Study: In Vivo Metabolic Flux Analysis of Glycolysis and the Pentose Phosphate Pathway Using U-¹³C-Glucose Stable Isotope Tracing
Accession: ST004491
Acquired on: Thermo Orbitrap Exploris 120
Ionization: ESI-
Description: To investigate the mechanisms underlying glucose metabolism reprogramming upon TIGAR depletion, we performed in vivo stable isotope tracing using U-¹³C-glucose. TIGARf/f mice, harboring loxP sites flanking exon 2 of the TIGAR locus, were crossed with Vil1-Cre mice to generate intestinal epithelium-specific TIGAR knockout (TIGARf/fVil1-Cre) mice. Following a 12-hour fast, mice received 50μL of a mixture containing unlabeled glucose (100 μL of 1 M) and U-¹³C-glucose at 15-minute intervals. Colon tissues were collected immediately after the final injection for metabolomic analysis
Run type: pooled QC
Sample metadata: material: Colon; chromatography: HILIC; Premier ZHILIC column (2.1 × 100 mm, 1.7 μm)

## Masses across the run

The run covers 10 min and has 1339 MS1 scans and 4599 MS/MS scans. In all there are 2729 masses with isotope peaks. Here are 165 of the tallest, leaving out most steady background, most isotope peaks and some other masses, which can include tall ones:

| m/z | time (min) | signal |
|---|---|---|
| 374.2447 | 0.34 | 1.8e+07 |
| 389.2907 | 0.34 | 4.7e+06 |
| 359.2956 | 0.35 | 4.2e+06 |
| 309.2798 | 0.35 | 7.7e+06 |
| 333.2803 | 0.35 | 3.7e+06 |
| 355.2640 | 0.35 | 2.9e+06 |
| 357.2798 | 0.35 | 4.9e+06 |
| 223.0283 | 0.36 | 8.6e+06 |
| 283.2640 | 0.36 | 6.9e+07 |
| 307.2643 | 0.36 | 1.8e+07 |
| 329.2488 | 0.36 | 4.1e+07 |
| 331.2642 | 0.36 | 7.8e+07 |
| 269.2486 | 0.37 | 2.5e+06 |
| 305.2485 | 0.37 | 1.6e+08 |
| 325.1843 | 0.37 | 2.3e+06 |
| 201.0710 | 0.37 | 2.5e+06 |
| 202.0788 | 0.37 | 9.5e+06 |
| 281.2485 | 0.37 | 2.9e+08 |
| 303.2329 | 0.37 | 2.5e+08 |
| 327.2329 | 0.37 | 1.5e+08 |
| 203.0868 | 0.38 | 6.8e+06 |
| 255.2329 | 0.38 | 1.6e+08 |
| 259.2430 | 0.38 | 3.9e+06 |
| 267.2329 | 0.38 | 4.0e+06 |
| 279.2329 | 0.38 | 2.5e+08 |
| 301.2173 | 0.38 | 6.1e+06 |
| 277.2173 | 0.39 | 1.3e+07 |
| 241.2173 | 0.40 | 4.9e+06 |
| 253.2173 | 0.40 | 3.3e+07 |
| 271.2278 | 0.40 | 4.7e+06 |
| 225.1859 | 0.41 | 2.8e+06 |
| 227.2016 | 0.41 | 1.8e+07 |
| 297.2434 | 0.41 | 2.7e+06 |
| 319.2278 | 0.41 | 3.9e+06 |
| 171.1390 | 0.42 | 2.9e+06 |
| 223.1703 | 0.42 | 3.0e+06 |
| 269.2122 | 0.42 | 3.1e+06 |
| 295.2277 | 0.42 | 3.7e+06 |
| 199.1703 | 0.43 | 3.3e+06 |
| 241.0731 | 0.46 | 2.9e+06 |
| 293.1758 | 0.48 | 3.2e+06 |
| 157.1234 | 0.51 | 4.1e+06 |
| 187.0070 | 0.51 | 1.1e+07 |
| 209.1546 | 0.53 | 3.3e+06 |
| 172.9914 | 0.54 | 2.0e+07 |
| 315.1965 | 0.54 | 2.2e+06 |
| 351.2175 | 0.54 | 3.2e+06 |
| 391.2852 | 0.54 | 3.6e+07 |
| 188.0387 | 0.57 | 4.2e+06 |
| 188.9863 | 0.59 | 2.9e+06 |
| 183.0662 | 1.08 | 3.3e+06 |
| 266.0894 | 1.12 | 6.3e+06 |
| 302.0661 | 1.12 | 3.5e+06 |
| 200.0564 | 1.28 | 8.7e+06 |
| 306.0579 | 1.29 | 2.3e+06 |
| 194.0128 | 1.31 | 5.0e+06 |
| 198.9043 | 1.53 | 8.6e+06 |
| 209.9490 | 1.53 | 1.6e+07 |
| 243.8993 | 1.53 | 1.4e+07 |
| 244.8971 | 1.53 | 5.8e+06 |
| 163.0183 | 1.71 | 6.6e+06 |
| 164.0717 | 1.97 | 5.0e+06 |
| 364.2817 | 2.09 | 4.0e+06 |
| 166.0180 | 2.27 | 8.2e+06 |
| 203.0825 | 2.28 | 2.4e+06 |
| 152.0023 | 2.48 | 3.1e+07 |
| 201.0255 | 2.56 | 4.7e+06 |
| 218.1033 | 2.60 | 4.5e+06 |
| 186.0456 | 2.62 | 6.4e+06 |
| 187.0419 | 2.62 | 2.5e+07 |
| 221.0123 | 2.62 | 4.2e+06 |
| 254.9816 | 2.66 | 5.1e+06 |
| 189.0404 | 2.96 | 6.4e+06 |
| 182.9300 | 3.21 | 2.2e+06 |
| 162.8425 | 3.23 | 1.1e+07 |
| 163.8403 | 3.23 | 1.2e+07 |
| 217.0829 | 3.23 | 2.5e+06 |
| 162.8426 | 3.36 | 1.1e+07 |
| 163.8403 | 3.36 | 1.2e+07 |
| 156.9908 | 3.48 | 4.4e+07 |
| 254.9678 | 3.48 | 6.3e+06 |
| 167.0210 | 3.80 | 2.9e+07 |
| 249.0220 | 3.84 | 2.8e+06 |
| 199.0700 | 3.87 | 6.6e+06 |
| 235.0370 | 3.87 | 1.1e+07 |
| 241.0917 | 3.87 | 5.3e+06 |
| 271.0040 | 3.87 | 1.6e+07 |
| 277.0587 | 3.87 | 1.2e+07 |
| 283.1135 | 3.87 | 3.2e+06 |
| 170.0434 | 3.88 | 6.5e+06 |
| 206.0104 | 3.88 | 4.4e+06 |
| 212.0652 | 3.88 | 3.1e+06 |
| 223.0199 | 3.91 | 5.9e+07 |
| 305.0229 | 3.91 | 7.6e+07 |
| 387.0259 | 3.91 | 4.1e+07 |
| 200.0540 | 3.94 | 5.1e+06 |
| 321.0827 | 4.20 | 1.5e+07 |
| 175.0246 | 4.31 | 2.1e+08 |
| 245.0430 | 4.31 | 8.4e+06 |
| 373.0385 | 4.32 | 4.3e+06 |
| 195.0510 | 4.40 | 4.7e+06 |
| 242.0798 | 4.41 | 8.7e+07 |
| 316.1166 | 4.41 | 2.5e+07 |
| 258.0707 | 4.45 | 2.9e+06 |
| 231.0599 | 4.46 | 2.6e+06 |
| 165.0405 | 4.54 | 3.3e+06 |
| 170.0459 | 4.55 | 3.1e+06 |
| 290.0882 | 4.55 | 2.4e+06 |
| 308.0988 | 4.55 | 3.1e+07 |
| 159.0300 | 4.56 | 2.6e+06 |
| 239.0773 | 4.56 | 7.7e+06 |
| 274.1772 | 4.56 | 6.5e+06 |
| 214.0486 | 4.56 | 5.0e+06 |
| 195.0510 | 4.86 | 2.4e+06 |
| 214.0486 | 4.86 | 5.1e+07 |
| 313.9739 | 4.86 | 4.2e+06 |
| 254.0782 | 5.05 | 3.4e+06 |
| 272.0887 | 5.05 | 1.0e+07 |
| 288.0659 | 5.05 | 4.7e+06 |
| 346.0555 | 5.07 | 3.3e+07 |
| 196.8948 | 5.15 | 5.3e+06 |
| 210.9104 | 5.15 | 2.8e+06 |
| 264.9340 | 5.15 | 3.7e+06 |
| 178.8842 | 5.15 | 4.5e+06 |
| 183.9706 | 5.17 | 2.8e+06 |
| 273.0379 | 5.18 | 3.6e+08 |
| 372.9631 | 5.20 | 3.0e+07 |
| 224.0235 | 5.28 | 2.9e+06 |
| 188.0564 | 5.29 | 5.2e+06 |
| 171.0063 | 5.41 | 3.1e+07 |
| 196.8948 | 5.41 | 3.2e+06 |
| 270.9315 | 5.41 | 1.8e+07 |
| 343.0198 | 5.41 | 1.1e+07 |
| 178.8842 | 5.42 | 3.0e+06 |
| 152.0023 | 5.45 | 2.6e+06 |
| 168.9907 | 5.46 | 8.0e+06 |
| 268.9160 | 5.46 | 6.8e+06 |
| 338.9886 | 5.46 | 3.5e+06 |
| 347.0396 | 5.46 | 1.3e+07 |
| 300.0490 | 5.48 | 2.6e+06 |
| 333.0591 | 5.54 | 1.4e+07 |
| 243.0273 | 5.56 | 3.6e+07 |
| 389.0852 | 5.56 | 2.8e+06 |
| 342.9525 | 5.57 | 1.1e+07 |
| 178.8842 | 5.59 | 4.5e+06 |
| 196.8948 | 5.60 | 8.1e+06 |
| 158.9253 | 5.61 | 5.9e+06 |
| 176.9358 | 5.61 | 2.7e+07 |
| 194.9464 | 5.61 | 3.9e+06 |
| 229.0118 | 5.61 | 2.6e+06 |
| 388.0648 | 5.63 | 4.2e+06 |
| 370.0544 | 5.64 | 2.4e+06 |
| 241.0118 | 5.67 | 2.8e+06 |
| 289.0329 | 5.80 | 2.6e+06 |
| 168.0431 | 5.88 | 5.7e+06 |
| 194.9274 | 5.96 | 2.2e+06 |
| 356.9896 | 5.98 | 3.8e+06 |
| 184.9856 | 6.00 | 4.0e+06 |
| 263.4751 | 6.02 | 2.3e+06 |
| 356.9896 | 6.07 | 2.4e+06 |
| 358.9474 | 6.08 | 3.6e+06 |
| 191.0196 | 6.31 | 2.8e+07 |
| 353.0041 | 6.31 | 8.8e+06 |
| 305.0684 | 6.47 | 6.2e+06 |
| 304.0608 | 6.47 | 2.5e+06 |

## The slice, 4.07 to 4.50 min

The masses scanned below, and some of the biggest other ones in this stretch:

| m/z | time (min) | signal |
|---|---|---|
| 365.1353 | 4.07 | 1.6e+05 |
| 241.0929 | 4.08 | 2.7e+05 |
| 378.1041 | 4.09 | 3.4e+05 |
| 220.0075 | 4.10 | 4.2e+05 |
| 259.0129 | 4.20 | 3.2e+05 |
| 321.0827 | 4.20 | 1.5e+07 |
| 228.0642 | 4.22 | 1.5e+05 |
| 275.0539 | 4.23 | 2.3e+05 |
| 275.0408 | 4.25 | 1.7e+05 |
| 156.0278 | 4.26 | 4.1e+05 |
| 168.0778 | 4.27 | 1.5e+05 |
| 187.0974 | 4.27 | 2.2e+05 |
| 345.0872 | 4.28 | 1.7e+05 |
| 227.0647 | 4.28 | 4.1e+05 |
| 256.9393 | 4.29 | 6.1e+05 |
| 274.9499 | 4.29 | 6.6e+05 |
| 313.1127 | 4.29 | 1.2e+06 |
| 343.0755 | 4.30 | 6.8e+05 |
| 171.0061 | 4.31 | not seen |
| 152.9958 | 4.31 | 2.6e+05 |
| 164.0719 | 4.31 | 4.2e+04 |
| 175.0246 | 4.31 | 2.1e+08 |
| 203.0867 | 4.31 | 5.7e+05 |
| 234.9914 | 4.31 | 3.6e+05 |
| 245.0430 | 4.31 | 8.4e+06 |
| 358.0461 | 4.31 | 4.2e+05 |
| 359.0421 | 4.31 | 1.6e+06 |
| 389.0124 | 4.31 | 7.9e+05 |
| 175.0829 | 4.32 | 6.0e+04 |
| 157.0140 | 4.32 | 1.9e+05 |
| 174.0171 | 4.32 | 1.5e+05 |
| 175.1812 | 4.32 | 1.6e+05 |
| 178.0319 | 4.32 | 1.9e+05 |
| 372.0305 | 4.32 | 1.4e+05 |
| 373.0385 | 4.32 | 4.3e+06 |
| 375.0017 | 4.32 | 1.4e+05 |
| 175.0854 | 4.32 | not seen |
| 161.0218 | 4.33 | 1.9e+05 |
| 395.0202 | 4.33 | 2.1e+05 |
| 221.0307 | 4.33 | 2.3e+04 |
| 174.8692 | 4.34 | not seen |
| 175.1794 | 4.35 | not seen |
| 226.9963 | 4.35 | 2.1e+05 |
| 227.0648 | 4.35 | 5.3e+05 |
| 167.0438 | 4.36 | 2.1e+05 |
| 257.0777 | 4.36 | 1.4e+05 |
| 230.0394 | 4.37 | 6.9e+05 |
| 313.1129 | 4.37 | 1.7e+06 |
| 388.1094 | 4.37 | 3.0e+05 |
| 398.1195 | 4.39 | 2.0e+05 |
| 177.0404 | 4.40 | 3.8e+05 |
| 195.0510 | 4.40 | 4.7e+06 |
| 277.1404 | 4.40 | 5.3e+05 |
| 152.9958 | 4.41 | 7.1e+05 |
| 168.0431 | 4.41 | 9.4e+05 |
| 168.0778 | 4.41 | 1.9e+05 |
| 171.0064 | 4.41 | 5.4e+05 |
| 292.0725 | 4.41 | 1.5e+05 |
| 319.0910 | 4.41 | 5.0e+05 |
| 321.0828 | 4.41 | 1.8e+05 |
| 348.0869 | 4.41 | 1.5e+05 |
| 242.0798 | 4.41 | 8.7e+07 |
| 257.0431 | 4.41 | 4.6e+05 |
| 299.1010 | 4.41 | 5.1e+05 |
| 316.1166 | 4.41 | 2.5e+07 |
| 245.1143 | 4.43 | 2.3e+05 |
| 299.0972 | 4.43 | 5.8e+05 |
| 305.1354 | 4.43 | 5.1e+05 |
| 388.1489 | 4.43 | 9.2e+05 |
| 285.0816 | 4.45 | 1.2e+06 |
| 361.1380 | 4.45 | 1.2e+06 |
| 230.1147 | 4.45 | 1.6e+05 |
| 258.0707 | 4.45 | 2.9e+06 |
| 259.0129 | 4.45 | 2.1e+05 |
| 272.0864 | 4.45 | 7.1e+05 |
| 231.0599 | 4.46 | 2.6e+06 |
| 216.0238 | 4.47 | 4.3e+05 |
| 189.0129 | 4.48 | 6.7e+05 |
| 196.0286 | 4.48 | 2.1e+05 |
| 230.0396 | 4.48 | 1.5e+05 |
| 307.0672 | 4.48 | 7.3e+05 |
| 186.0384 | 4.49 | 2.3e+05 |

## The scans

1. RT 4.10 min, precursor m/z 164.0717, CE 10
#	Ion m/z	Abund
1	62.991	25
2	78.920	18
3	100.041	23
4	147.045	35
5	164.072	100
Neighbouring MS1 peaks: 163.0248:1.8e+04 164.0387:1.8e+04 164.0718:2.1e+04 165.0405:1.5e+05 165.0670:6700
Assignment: Precursor loses NH3 to 147.045. Likely formula C9H11NO2 ([M-H]-, ion C9H10NO2-). Confidence 0.82. The spectrum may be mixed.

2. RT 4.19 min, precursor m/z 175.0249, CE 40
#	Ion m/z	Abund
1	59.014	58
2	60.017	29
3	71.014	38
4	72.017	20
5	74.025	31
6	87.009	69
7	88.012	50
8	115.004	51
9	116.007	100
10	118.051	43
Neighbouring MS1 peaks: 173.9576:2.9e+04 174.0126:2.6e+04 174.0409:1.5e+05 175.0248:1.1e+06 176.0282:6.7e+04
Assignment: Precursor loses C2H4O2 to 115.004. Composition C6H7O6-; not identified further. A better scan would help confirm this. Much of the strong signal is not assigned to this ion.

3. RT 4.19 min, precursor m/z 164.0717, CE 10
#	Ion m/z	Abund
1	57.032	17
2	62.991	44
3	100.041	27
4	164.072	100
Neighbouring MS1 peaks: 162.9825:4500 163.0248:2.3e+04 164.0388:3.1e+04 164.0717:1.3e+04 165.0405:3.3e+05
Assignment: Likely formula C9H11NO2 ([M-H]-, ion C9H10NO2-). The spectrum may be mixed.

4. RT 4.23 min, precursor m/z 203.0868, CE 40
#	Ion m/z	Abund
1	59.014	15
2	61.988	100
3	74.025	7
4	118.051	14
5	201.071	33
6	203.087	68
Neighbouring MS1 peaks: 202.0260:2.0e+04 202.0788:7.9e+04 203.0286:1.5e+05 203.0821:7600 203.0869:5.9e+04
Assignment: Best ion formula, uncertain: C16H11-. A better scan would help confirm this. The spectrum may be mixed.

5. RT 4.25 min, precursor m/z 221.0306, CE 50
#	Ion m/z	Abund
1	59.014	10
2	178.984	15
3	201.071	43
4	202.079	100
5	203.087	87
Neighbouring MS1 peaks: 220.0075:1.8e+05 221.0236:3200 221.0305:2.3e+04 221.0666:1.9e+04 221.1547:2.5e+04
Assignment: Best ion formula, uncertain: C7H9O8-. Another ion of the same compound would help confirm this. Much of the strong signal is not assigned to this ion. The spectrum may be mixed.

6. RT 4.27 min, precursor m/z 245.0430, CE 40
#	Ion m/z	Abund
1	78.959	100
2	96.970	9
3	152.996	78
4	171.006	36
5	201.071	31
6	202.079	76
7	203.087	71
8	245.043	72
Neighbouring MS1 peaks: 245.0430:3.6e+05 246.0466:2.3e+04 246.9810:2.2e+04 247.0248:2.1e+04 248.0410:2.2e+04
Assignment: Fragment formulas: 171.006 C3H8O6P-, 152.996 C3H6O5P-, 96.970 H2O4P-, 78.959 O3P-. Composition C6H14O8P-; not identified further. Confidence 0.99.

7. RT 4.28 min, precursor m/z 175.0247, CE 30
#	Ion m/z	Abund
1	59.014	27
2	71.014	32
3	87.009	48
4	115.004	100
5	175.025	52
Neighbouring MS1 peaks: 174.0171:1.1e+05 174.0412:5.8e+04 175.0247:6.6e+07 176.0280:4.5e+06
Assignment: Neutral formula C6H8O6 ([M-H]-); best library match Ascorbic acid, SMILES OC1=C(O)C(=O)OC1C(O)CO. Alternative with the same formula: OCC(O)c1oc(O)c(O)c1O.

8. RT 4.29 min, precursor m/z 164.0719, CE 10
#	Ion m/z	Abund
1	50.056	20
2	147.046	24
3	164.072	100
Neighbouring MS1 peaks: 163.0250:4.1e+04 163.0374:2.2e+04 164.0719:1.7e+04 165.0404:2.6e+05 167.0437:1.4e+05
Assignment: Precursor loses NH3 to 147.046. Likely formula C9H11NO2 ([M-H]-, ion C9H10NO2-). A better scan would help confirm this. Confidence 0.75.
Possible structures for C9H11NO2 [M-H]- (probability):
  4-hydroxy-4-pyridin-4-ylbutan-2-one, CC(=O)CC(O)c1ccncc1: 0.11
  something else: 0.89

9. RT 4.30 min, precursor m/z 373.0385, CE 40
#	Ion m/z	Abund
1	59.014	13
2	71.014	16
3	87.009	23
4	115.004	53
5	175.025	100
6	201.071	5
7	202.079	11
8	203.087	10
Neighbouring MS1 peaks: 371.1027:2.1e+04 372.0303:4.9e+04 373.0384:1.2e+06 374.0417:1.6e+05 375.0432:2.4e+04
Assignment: Appears at about the same time as scan 7, and the two masses fit one molecule, C6H8O6, as [M-H]- there and [2M+Na-2H]- here. From this scan alone: Best formula C18H14O7S as [M-H]-; not identified further.

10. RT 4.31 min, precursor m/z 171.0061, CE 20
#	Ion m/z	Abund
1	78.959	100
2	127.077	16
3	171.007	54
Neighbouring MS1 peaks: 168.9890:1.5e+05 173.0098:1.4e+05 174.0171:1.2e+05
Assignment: Composition C3H8O6P-; not identified further. Confidence 0.92.

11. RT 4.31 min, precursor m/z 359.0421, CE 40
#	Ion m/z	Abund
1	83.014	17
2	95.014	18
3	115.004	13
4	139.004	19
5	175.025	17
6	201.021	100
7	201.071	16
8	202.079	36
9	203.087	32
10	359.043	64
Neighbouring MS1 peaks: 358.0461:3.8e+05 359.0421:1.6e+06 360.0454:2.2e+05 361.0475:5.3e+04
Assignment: By mass alone: 115.004 C4H3O4-, 95.014 C5H3O2-, 83.014 C4H3O2-.

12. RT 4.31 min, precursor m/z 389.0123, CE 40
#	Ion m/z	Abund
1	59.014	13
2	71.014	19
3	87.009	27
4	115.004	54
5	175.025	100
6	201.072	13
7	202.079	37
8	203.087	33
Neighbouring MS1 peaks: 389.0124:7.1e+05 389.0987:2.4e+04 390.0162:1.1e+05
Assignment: By mass alone: 115.004 C4H3O4-, 87.009 C3H3O3-, 71.014 C3H3O2-, 59.014 C2H3O2-.

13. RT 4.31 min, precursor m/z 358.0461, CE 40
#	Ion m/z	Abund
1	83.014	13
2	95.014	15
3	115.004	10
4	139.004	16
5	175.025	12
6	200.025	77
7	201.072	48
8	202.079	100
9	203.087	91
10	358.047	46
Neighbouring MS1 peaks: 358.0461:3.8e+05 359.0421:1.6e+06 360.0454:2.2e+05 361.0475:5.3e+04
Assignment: By mass alone: 115.004 C4H3O4-, 95.014 C5H3O2-, 83.014 C4H3O2-.

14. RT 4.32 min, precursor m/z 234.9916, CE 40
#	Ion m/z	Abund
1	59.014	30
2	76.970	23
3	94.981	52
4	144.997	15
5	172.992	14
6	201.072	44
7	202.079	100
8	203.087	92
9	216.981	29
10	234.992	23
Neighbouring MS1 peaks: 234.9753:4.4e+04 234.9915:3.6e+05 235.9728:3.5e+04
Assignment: Precursor loses H2O to 216.981. By mass alone: 59.014 C2H3O2-.

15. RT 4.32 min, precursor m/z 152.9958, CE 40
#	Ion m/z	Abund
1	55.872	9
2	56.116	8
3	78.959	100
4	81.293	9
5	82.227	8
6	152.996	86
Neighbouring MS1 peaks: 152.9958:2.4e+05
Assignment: Comes out with scan 6, whose fragments include this mass, so it may be a piece formed before the scan. Without that clue: Likely formula C3H9O6P ([M-H-H2O]-, ion C3H6O5P-). Another ion of the same compound would help confirm this. Confidence 0.79.

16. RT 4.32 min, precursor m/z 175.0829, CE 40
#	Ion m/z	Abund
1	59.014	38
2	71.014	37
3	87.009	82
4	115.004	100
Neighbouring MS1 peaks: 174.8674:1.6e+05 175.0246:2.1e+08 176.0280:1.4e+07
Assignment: No annotation. The spectrum may be mixed.

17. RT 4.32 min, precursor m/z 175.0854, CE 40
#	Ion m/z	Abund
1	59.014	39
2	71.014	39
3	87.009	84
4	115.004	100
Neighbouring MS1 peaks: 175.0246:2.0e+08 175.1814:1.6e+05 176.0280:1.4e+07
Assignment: Unassigned.

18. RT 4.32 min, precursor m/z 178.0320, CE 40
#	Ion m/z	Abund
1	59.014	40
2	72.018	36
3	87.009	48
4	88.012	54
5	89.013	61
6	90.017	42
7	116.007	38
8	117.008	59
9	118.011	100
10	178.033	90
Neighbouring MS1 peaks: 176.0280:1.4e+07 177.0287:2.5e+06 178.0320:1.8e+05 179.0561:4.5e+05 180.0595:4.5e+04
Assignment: Precursor loses C2H4O2 to 118.011.

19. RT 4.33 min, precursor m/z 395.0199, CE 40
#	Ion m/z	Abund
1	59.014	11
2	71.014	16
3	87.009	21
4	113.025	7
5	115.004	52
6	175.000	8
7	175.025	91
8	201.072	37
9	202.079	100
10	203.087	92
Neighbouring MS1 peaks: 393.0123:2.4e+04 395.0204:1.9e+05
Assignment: By mass alone: 115.004 C4H3O4-, 113.025 C5H5O3-, 87.009 C3H3O3-, 71.014 C3H3O2-, 59.014 C2H3O2-.

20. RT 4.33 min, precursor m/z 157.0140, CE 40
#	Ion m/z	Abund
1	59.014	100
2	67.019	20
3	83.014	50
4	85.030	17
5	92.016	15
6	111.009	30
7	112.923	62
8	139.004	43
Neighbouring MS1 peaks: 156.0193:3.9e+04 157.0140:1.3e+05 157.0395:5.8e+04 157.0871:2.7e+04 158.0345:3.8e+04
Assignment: Composition C6H5O5-; not identified further. Confidence 0.99.

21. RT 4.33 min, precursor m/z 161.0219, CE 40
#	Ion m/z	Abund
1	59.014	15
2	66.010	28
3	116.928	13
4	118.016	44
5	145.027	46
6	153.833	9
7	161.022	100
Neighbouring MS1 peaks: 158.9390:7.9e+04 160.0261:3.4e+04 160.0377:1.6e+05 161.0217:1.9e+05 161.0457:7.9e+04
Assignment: Precursor loses HNCO to 118.016. Best ion formula, uncertain: C5HN6O-.

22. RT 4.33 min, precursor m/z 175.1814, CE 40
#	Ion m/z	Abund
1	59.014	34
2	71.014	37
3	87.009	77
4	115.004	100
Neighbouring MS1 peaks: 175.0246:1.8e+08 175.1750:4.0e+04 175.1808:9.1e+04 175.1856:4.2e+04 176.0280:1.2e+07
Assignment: Not annotated. The spectrum may be mixed.

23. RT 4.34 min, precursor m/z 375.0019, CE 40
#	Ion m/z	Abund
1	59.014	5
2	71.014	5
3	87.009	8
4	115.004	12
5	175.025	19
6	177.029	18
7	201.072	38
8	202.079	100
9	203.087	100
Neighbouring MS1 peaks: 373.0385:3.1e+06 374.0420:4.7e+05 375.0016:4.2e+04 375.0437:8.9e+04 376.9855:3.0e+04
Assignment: By mass alone: 115.004 C4H3O4-, 87.009 C3H3O3-, 71.014 C3H3O2-, 59.014 C2H3O2-. Formula candidates: C19H13Cl2O2S- 0.37; C16H13BrClN4- 0.31. The spectrum may be mixed.

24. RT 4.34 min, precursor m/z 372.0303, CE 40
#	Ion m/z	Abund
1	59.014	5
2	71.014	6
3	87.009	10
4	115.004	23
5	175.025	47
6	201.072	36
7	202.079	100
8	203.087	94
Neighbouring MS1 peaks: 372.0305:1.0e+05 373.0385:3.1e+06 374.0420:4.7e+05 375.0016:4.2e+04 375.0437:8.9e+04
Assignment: By mass alone: 115.004 C4H3O4-, 87.009 C3H3O3-, 71.014 C3H3O2-.

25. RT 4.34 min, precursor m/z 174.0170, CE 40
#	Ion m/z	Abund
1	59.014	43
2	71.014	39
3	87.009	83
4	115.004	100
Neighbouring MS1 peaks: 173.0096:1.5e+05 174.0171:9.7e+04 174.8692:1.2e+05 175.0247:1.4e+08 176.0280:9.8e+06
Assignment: By mass alone: 115.004 C4H3O4-, 71.014 C3H3O2-, 59.014 C2H3O2-.

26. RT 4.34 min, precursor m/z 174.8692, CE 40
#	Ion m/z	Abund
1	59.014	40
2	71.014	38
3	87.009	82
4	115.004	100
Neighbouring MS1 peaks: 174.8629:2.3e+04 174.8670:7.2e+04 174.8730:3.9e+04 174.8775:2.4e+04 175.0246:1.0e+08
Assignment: Unassigned. The spectrum may be mixed.

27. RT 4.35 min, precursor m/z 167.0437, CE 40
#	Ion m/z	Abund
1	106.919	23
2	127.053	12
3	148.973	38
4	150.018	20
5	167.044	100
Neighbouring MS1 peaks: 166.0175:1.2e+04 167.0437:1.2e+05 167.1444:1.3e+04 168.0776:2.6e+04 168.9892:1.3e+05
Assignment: Precursor loses NH3 to 150.018. Best ion formula, uncertain: C5H8N2NaO3-. Another ion of the same compound would help confirm this.

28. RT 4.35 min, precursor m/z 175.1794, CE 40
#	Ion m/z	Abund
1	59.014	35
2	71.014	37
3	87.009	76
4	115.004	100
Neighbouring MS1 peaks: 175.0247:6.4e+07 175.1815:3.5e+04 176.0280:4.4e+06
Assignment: Unknown. The spectrum may be mixed.

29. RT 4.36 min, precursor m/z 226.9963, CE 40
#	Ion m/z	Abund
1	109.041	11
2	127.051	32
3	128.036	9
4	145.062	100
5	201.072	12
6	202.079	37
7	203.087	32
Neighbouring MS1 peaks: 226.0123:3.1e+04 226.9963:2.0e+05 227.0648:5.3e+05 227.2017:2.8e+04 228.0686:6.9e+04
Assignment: Composition C6H8ClO7-; not identified further. Another ion of the same compound would help confirm this. Much of the strong signal is not assigned to this ion. The spectrum may be mixed.

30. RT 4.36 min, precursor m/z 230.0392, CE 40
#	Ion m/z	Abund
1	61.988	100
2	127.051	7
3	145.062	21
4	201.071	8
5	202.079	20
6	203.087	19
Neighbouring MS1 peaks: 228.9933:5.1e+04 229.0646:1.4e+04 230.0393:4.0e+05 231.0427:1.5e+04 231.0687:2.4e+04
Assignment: No confident match or formula.

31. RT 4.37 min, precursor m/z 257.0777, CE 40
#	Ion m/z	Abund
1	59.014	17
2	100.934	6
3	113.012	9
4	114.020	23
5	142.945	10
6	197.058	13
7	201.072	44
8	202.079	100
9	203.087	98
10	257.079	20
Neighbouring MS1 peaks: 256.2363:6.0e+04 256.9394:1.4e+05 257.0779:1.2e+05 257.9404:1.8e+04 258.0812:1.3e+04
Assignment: Assigned ions: 197.058 C8H9N2O4-, 114.020 C4H4NO3-, 59.014 C2H3O2-. Best ion formula, uncertain: C10H13N2O6-. Much of the strong signal is not assigned to this ion. The spectrum may be mixed.

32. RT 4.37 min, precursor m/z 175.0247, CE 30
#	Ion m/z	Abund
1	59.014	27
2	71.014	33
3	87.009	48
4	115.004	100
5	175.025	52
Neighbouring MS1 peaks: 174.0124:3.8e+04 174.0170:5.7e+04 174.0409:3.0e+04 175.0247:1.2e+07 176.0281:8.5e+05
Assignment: Putatively Ascorbic acid (C6H8O6, [M-H]-): C1(O)=C(O)C(C(O)CO)OC1=O Alternative with the same formula: OCC(O)c1oc(O)c(O)c1O. (Organoheterocyclic compounds > Dihydrofurans)

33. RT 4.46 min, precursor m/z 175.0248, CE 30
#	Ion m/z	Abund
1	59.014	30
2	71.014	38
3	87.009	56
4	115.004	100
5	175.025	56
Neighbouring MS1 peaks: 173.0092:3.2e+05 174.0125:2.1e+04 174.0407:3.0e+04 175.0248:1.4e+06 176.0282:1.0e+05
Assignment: Ascorbic acid, C6H8O6, [M-H]-, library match (level 2). SMILES O=C1OC(C(O)CO)C(O)=C1O The spectrum does not separate it from OCC(O)c1oc(O)c(O)c1O. Class: Dihydrofurans.

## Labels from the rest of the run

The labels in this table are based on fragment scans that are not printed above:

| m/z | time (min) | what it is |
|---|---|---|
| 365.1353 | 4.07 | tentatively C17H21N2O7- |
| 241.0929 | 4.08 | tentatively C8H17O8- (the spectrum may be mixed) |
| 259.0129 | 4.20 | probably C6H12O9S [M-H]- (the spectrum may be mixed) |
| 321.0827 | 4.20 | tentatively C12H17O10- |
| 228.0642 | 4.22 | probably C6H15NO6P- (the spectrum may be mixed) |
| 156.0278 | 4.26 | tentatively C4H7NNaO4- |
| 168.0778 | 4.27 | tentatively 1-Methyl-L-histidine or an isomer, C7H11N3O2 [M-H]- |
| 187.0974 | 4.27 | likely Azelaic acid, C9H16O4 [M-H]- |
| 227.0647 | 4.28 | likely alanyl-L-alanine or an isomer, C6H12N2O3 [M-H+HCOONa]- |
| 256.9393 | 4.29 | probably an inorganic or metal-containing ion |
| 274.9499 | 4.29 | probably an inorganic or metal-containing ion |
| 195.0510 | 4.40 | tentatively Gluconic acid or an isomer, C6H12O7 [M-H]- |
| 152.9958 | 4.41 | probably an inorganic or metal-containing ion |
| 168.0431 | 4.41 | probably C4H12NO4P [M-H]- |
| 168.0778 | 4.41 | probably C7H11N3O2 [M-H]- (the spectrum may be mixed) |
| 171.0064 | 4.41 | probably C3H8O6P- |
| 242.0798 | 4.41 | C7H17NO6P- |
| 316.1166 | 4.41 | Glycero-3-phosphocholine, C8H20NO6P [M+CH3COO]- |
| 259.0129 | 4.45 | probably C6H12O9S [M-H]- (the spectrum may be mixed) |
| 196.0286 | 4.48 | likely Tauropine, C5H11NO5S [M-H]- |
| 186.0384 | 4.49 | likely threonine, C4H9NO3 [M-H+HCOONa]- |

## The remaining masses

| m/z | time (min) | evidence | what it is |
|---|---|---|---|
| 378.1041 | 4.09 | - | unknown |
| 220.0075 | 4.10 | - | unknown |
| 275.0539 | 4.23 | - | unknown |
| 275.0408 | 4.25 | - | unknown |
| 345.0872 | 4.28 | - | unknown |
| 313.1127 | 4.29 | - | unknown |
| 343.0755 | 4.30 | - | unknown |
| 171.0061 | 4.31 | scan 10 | C3H8O6P- (not in the survey scan, so doubtful) |
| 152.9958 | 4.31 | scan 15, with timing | C3H6O5P-, probably an in-source fragment of the molecule that gives 245.0430 (C6H14O8P-) |
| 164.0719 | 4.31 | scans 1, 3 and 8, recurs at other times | probably C9H11NO2 [M-H]- (the spectrum may be mixed) (perhaps background, or a peak's tail) |
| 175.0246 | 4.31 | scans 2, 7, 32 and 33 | putatively Ascorbic acid or an isomer, C6H8O6 [M-H]- |
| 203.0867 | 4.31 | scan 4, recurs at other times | tentatively C16H11- (the spectrum may be mixed) (perhaps background, or a peak's tail) |
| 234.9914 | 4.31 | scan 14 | unknown |
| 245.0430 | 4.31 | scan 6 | C6H14O8P- |
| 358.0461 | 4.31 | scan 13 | unknown |
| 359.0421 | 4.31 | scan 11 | unknown |
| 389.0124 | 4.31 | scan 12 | unknown |
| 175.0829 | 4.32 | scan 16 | unknown |
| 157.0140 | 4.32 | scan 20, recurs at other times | C6H5O5- (perhaps background, or a peak's tail) |
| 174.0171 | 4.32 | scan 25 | unknown |
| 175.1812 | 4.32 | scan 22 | unknown |
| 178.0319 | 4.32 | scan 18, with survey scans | probably an isotope peak of 175.0246 |
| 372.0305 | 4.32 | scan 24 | unknown |
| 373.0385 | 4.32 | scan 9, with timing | probably C18H14O7S [M-H]-, though it may just be [2M+Na-2H]- of the molecule that gives 175.0246 (putatively Ascorbic acid or an isomer) |
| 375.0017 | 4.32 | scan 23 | unknown |
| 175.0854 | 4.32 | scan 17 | unknown |
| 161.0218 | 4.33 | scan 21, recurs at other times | tentatively C5HN6O- (perhaps background, or a peak's tail) |
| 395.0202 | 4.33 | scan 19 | unknown |
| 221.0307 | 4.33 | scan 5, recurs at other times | tentatively C7H9O8- (the spectrum may be mixed) (perhaps background, or a peak's tail) |
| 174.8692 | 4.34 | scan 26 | unknown |
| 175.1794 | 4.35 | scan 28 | unknown |
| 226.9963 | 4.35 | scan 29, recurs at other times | probably C6H8ClO7- (the spectrum may be mixed) (perhaps background, or a peak's tail) |
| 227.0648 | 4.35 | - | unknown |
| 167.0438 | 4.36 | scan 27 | tentatively C5H8N2NaO3- |
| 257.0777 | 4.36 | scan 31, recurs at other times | tentatively C10H13N2O6- (the spectrum may be mixed) (perhaps background, or a peak's tail) |
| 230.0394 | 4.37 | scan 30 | unknown |
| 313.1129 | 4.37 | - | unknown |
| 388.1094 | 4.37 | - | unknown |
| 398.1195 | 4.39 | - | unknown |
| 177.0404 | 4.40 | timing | probably [M-H-H2O]- of the molecule that gives 195.0510 (tentatively Gluconic acid or an isomer) |
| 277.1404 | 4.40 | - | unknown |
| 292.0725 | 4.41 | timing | probably [M+Cl]- of the molecule that gives 316.1166 (Glycero-3-phosphocholine) |
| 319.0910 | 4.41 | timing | probably [M+NO3]- of the molecule that gives 316.1166 (Glycero-3-phosphocholine) |
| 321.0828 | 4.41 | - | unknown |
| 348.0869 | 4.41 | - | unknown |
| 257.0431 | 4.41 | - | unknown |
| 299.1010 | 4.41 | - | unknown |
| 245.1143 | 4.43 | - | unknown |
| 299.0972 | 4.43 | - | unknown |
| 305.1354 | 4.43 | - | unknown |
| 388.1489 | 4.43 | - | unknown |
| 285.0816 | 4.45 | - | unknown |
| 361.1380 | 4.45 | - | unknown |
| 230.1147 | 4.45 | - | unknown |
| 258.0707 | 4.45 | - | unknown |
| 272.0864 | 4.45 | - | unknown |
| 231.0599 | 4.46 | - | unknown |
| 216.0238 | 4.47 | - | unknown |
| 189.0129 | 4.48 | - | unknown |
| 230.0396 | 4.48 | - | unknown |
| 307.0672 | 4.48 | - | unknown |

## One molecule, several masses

- At 4.40 min, 2 masses probably come from one molecule, tentatively Gluconic acid or an isomer (C6H12O7): 195.0510 [M-H]- and 177.0404 [M-H-H2O]-.
- At 4.41 min, 3 masses probably come from one molecule, Glycero-3-phosphocholine (C8H20NO6P): 316.1166 [M+CH3COO]-, 292.0725 [M+Cl]- and 319.0910 [M+NO3]-.